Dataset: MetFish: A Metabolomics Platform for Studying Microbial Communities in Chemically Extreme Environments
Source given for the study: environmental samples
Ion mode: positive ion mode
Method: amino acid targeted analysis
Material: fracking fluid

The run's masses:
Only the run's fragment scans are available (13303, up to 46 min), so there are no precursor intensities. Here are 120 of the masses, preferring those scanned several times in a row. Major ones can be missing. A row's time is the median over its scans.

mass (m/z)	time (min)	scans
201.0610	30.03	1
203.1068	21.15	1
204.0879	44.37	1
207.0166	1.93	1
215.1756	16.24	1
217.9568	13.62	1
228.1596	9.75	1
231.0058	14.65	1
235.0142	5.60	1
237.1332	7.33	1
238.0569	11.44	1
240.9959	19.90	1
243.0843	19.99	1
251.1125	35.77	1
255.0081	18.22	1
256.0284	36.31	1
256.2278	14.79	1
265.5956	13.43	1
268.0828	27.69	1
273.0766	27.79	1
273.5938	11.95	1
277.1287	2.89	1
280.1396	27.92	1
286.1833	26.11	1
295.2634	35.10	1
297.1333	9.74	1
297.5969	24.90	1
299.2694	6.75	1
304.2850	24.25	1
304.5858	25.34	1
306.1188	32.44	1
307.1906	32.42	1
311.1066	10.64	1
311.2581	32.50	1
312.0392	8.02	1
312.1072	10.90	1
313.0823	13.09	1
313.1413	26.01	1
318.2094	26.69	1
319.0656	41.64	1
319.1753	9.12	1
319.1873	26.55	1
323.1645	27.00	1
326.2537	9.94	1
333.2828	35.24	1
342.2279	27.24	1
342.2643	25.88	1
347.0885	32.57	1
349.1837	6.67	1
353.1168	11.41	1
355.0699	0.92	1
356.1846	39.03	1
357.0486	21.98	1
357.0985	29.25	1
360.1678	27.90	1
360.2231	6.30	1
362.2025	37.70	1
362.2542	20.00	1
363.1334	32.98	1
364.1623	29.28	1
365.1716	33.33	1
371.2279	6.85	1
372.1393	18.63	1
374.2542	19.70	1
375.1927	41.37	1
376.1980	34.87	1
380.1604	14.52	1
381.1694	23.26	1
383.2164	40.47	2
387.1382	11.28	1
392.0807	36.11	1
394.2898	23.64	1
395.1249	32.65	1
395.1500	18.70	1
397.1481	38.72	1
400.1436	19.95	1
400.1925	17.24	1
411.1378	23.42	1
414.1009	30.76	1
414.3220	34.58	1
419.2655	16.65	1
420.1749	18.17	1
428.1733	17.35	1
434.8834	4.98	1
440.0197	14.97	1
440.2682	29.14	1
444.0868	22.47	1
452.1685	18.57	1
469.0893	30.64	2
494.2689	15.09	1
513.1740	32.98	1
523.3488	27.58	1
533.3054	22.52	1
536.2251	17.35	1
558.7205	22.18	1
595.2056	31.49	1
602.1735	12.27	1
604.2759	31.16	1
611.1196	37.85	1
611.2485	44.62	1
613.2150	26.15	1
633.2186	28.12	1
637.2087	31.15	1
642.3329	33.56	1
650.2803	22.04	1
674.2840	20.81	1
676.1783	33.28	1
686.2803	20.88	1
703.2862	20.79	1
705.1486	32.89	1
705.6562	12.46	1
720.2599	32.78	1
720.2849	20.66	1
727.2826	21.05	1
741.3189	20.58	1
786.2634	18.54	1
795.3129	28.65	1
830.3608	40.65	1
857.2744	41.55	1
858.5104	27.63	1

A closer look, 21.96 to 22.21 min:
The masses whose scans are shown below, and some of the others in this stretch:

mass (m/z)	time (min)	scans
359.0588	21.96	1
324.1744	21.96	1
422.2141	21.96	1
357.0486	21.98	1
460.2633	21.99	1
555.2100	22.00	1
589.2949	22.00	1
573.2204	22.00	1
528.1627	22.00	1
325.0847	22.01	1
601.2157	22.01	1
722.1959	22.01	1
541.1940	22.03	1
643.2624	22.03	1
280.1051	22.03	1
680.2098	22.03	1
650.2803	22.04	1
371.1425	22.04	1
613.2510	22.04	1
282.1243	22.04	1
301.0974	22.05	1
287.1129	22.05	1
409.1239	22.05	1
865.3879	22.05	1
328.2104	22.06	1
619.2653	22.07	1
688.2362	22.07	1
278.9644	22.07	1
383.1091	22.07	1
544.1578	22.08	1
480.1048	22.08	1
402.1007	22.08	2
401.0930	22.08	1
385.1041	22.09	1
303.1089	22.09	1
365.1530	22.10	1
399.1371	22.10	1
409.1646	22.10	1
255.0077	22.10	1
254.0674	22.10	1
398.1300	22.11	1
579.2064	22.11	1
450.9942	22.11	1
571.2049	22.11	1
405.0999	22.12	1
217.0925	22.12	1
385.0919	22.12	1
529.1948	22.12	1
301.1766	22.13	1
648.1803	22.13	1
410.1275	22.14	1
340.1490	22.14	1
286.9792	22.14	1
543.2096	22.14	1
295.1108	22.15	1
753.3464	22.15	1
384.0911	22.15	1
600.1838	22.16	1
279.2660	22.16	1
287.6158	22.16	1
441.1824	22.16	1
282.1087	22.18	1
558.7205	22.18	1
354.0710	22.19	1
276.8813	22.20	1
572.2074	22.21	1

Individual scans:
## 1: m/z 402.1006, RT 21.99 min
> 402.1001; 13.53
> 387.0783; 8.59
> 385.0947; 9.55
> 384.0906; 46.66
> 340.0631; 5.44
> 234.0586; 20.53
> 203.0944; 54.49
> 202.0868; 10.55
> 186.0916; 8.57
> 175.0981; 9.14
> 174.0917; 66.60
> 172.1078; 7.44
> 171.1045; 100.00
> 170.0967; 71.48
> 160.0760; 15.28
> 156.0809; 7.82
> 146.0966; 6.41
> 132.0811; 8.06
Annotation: Losses from the precursor: H2O to 384.0906. Assigned ions: 384.0906 C20H18NO5S+, 234.0586 C12H12NO2S+, 202.0868 C12H12NO2+, 186.0916 C12H12NO+, 160.0760 C10H10NO+, 132.0811 C9H10N+. Best ion formula, uncertain: C20H20NO6S+. Estimated probability 0.75.

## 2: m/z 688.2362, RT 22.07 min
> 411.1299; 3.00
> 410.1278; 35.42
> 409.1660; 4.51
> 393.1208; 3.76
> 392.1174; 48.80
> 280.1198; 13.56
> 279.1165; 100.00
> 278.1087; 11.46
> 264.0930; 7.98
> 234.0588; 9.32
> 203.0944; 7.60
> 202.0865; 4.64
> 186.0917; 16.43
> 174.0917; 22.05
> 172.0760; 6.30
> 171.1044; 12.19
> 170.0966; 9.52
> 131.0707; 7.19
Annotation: Formula candidates: C35H39NNaO12+, score 0.09.

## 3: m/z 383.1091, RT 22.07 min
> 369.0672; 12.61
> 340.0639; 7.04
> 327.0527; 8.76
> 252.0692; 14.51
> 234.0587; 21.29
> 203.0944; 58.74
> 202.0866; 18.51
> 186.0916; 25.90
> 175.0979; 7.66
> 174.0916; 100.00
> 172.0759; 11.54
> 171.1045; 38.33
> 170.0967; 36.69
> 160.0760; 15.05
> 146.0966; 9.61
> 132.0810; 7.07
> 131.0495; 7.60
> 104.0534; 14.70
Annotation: Peaks explained: 252.0692 C12H14NO3S+, 234.0587 C12H12NO2S+, 202.0866 C12H12NO2+, 186.0916 C12H12NO+, 160.0760 C10H10NO+, 104.0534 C4H10NS+. Tentatively CSCCC(NS(=O)(=O)c1cccc2c(N(C)C)cccc12)C(=O)O (C17H22N2O4S2, [M+H]+). Estimated probability 0.55.
Ranked candidates for C17H22N2O4S2 [M+H]+:
CSCCC(NS(=O)(=O)c1cccc2c(N(C)C)cccc12)C(=O)O (55%)
not listed (45%)

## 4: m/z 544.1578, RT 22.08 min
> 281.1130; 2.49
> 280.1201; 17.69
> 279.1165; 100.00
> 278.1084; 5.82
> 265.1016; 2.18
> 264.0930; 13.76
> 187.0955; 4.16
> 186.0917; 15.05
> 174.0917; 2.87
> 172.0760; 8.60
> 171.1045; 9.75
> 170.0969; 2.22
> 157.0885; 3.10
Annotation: Formula only (level 4): C23H22FN7O8, [M+H]+.

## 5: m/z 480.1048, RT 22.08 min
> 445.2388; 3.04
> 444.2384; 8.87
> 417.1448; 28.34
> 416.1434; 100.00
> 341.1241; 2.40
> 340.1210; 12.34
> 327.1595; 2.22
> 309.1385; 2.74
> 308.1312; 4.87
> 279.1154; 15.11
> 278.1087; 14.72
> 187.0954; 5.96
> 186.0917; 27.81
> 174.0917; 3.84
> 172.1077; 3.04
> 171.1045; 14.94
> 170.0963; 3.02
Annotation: Formula candidates: C24H22N3O4S2+, score 0.09.

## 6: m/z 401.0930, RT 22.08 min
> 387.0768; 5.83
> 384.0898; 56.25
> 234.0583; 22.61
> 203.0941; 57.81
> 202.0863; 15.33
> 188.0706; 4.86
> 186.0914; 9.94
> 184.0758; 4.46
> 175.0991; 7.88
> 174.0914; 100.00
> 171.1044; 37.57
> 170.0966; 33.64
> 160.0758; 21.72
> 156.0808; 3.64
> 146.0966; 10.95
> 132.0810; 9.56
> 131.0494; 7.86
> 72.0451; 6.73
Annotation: Small ions: 146.0966 C10H12N+, 132.0810 C9H10N+, 72.0451 C3H6NO+.

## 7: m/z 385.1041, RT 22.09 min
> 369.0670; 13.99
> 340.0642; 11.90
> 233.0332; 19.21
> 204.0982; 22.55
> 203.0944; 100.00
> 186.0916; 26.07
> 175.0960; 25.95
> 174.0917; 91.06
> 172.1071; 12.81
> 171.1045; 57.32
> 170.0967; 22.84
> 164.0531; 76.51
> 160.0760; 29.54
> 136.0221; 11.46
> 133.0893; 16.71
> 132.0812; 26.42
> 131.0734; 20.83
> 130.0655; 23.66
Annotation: Formula candidates: C20H21N2O2S2+, score 0.51. Top candidate: [M+H]+ of C20H20N2O2S2. Assuming C20H21N2O2S2+: assigned product ions: 164.0531 C9H10NS+, 160.0760 C10H10NO+.

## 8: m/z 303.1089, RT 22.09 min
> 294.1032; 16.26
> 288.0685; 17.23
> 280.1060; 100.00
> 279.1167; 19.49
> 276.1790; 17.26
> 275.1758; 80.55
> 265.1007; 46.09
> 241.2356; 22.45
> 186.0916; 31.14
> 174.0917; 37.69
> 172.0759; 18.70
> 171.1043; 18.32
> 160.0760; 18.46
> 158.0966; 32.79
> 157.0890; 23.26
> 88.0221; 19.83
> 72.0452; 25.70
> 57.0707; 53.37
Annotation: Small ions: 158.0966 C11H12N+, 72.0452 C3H6NO+, 57.0707 C4H9+.

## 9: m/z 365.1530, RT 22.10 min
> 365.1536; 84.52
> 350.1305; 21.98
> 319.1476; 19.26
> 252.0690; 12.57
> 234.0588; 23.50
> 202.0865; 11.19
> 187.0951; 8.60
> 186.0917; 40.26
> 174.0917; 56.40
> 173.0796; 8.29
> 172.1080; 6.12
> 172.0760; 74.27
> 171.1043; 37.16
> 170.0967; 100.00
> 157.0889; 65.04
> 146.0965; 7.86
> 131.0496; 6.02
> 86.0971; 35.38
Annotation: Losses from the precursor: CH2O2 to 319.1476. Assigned product ions: 186.0917 C12H12NO+, 172.0760 C11H10NO+, 86.0971 C5H12N+. [M+H]+ of C18H24N2O4S; a weak lead is CC(C)CC(NS(=O)(=O)c1cccc2c(N(C)C)cccc12)C(=O)O or something close to it. Estimated probability 0.52.
Ranked candidates for C18H24N2O4S [M+H]+:
CC(C)CC(NS(=O)(=O)c1cccc2c(N(C)C)cccc12)C(=O)O (34%)
CCC(C)C(NS(=O)(=O)c1cccc2c(N(C)C)cccc12)C(=O)O (14%)
not listed (52%)

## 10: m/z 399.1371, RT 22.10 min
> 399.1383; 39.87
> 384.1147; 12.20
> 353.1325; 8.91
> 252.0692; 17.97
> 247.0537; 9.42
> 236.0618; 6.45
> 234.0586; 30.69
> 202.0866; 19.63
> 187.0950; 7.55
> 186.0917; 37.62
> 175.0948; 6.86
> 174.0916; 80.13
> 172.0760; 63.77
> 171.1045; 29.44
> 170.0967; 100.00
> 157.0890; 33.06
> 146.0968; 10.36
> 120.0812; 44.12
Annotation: Fragment formulas: 234.0586 C12H12NO2S+, 202.0866 C12H12NO2+, 186.0917 C12H12NO+, 172.0760 C11H10NO+, 146.0968 C10H12N+, 120.0812 C8H10N+. Tentatively CN(C)c1cccc2c(S(=O)(=O)NC(Cc3ccccc3)C(=O)O)cccc12 (C21H22N2O4S, [M+H]+). Estimated probability 0.56.
Ranked candidates for C21H22N2O4S [M+H]+:
CN(C)c1cccc2c(S(=O)(=O)NC(Cc3ccccc3)C(=O)O)cccc12 (56%)
not listed (44%)

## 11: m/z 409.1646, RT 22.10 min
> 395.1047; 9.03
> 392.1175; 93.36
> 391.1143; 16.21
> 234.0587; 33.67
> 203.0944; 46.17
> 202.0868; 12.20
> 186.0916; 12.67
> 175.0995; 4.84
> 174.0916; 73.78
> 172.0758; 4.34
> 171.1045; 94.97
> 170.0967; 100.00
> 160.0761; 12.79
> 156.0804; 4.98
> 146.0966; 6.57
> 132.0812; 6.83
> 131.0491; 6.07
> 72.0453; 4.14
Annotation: Small ions: 146.0966 C10H12N+, 132.0812 C9H10N+.

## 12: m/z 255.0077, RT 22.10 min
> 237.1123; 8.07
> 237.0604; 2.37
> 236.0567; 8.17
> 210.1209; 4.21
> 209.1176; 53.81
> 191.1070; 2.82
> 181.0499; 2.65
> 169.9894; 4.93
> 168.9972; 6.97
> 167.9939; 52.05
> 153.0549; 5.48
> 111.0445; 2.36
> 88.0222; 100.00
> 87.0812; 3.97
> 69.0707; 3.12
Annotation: Fragment formulas: 167.9939 C7H6NS2+, 88.0222 C3H6NS+. C10H11N2S3+; most likely C10H10N2S3 as [M+H]+. No structure assigned. Estimated probability 0.87. Likely class: Benzothiazoles.
Ranked candidates for C10H10N2S3 [M+H]+:
1,3-benzothiazol-2-yl N,N-dimethylcarbamodithioate, CN(C)C(=S)Sc1nc2ccccc2s1 (26%)
c1ccc2sc(SC3NCCS3)nc2c1 (in silico) (3%)
not listed (71%)

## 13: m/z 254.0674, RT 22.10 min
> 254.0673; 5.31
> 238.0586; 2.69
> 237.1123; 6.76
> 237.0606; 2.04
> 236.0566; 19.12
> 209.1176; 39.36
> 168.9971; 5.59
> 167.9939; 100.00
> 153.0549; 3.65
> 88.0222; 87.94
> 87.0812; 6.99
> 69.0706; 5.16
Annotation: Losses from the precursor: H2O to 236.0566. Assigned ions: 167.9939 C7H6NS2+, 88.0222 C3H6NS+. C12H16NOS2+; most likely C12H15NOS2 as [M+H]+. No structure assigned. Estimated probability 0.85.
Ranked candidates for C12H15NOS2 [M+H]+:
4-(1,3-benzothiazol-2-ylsulfanyl)-2-methylbutan-2-ol, CC(C)(O)CCSc1nc2ccccc2s1 (4%)
5-(1,3-benzothiazol-2-ylsulfanyl)pentan-1-ol, OCCCCCSc1nc2ccccc2s1 (4%)
3-(1,3-benzothiazol-2-ylsulfanyl)pentan-3-ol, CCC(O)(CC)Sc1nc2ccccc2s1 (3%)
not listed (89%)

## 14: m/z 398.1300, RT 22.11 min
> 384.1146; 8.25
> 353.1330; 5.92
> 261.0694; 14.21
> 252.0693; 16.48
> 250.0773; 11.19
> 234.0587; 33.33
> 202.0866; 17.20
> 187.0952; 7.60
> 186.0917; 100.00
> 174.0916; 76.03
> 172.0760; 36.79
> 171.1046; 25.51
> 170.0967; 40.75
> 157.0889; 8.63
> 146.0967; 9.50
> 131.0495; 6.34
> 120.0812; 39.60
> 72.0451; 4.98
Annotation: Small ions: 146.0967 C10H12N+, 120.0812 C8H10N+. Possible markers: 120.0812 (phenylalanine immonium).

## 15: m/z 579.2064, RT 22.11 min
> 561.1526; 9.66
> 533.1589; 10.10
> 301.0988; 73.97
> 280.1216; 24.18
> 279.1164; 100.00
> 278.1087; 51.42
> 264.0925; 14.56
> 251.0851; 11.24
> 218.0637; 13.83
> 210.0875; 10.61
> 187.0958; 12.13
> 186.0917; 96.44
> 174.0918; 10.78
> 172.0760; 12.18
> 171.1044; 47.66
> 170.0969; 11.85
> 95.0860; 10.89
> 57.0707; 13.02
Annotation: Small ions: 95.0860 C7H11+, 57.0707 C4H9+.

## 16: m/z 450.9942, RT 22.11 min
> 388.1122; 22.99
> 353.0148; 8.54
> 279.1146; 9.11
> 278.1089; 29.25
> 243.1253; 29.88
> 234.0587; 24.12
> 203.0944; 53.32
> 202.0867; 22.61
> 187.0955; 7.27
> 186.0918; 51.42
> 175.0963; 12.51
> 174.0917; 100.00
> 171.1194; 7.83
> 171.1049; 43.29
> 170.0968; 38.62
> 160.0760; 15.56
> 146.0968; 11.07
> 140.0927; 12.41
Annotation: Small ions: 146.0968 C10H12N+.

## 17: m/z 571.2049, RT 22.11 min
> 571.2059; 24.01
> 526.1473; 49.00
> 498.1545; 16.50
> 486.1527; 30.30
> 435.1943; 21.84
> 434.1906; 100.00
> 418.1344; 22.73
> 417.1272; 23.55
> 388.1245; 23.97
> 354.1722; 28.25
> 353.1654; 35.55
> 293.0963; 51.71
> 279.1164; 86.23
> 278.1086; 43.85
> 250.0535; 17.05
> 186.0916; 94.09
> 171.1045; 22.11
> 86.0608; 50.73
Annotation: Losses from the precursor: C2H7N to 526.1473. Small ions: 86.0608 C4H8NO+.

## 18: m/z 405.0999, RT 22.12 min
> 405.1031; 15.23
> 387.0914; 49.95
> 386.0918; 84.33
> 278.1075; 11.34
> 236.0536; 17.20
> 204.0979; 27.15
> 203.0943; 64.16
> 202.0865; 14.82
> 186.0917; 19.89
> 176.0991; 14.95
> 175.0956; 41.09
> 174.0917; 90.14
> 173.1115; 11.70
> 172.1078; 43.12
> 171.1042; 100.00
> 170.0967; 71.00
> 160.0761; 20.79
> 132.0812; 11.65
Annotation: Losses from the precursor: H2O to 387.0914. Small ions: 132.0812 C9H10N+.

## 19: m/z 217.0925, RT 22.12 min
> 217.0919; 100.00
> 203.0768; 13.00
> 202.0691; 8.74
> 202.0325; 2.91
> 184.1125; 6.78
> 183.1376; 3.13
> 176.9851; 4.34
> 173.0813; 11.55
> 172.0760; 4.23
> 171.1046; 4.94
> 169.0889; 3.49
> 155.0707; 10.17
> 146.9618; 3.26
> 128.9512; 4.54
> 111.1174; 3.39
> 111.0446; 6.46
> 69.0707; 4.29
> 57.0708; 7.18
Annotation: Losses from the precursor: CH4S to 169.0889.

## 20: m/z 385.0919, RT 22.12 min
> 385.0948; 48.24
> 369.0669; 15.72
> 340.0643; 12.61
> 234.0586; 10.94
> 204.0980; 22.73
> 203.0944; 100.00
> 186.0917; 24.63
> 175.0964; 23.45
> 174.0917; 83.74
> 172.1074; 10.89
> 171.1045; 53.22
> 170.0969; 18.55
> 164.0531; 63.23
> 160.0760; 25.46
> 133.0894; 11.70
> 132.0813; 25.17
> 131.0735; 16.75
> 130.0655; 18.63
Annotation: Small ions: 132.0813 C9H10N+, 130.0655 C9H8N+. Possible markers: 130.0655 (indole methylene).

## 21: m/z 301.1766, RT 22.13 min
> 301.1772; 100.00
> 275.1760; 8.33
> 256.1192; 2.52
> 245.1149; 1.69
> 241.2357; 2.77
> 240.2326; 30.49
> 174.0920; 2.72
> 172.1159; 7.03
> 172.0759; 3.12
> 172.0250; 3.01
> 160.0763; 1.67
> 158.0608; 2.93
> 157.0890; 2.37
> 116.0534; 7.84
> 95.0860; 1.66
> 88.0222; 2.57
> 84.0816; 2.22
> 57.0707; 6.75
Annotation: Small ions: 95.0860 C7H11+, 84.0816 C5H10N+, 57.0707 C4H9+.

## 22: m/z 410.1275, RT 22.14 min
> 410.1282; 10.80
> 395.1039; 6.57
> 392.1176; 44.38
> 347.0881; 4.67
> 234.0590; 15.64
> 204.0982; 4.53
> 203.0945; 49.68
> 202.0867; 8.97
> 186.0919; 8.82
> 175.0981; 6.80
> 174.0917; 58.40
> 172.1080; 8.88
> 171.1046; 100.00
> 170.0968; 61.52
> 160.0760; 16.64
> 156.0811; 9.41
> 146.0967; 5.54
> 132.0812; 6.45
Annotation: Losses from the precursor: H2O to 392.1176. Fragments: 392.1176 C22H19ClN3O2+, 160.0760 C10H10NO+. Best ion formula, uncertain: C22H21ClN3O3+. Estimated probability 0.56.

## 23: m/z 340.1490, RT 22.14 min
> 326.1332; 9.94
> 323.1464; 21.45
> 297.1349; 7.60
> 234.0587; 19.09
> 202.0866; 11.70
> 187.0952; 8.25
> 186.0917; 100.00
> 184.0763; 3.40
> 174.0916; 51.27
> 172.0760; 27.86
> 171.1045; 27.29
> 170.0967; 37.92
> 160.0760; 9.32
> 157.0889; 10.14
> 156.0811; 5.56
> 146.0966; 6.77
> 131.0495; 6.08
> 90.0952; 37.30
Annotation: Small ions: 156.0811 C11H10N+, 146.0966 C10H12N+. Formula candidates: C19H22N3OS+, score 0.13.

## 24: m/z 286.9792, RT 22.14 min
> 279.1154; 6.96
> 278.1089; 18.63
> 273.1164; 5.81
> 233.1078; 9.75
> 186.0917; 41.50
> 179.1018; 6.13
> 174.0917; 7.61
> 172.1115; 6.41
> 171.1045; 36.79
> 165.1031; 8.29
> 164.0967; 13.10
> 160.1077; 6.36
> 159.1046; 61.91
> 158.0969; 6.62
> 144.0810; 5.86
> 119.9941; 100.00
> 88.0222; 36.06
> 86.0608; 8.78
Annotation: Small ions: 86.0608 C4H8NO+.

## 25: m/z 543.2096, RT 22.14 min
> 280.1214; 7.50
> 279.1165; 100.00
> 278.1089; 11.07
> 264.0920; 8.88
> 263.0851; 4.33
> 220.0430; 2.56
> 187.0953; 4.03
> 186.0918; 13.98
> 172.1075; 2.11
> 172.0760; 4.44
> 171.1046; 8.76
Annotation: Assigned product ions: 279.1165 C14H16FN2O3+, 264.0920 C8H12F2N5O3+, 263.0851 C13H12FN2O3+. Level 4: C25H25F3N8O3 | [M+H]+.

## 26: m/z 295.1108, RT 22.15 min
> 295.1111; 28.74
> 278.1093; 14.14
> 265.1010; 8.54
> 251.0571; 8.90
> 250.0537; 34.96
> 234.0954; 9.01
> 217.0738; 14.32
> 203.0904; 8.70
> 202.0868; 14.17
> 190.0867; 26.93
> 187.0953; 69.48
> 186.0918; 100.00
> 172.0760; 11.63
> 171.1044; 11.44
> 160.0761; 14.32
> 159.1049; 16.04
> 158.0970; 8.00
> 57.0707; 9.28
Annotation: Losses from the precursor: C2H7N to 250.0537. Small ions: 158.0970 C11H12N+, 57.0707 C4H9+.

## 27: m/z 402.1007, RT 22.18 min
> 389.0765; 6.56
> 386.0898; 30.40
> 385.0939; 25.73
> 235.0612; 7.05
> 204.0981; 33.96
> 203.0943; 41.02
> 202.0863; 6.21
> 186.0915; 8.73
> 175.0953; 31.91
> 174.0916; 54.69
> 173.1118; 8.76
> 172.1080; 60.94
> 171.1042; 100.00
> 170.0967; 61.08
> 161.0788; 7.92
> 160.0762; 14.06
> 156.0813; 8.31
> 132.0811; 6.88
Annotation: Fragments: 186.0915 C12H12NO+, 160.0762 C10H10NO+, 156.0813 C11H10N+. Best ion formula, uncertain: C20H20NO6S+. Estimated probability 0.75.

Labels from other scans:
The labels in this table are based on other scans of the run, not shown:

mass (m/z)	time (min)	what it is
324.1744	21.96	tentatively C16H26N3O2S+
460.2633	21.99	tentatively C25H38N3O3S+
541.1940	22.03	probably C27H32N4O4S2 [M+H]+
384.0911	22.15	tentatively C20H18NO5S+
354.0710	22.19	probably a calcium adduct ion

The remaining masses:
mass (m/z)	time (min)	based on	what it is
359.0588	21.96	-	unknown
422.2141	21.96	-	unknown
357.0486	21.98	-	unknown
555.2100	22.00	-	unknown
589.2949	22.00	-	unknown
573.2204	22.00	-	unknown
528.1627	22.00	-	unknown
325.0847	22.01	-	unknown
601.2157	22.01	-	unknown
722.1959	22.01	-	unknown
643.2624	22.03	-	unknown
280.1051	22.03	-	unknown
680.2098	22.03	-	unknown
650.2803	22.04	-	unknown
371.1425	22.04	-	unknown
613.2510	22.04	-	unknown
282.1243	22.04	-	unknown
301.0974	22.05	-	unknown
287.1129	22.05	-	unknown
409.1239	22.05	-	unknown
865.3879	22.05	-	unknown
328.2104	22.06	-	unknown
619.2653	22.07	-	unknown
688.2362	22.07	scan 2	unknown
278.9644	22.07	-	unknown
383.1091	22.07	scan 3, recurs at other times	tentatively CSCCC(NS(=O)(=O)c1cccc2c(N(C)C)cccc12)C(=O)O, C17H22N2O4S2 [M+H]+ (perhaps background, or a peak's tail)
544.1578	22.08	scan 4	probably C23H22FN7O8 [M+H]+
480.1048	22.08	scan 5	unknown
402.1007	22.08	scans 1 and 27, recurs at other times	tentatively C20H20NO6S+ (perhaps background, or a peak's tail)
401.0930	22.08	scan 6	unknown
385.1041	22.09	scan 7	unknown
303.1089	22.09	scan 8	unknown
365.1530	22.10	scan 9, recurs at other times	tentatively CC(C)CC(NS(=O)(=O)c1cccc2c(N(C)C)cccc12)C(=O)O or an isomer, C18H24N2O4S [M+H]+ (perhaps background, or a peak's tail)
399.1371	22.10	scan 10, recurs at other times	tentatively CN(C)c1cccc2c(S(=O)(=O)NC(Cc3ccccc3)C(=O)O)cccc12, C21H22N2O4S [M+H]+ (perhaps background, or a peak's tail)
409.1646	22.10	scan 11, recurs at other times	unknown (perhaps background, or a peak's tail)
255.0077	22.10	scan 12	probably C10H10N2S3 [M+H]+
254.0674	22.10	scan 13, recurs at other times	probably C12H15NOS2 [M+H]+ (perhaps background, or a peak's tail)
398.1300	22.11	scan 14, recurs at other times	unknown (perhaps background, or a peak's tail)
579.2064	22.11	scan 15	unknown
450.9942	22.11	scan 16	unknown
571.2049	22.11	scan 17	unknown
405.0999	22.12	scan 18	unknown
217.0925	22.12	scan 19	unknown
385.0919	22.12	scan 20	unknown
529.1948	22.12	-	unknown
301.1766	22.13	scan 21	unknown
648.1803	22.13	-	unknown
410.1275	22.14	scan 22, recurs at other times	tentatively C22H21ClN3O3+ (perhaps background, or a peak's tail)
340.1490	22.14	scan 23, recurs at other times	unknown (perhaps background, or a peak's tail)
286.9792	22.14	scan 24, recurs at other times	unknown (perhaps background, or a peak's tail)
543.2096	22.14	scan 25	probably C25H25F3N8O3 [M+H]+
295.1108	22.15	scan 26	unknown
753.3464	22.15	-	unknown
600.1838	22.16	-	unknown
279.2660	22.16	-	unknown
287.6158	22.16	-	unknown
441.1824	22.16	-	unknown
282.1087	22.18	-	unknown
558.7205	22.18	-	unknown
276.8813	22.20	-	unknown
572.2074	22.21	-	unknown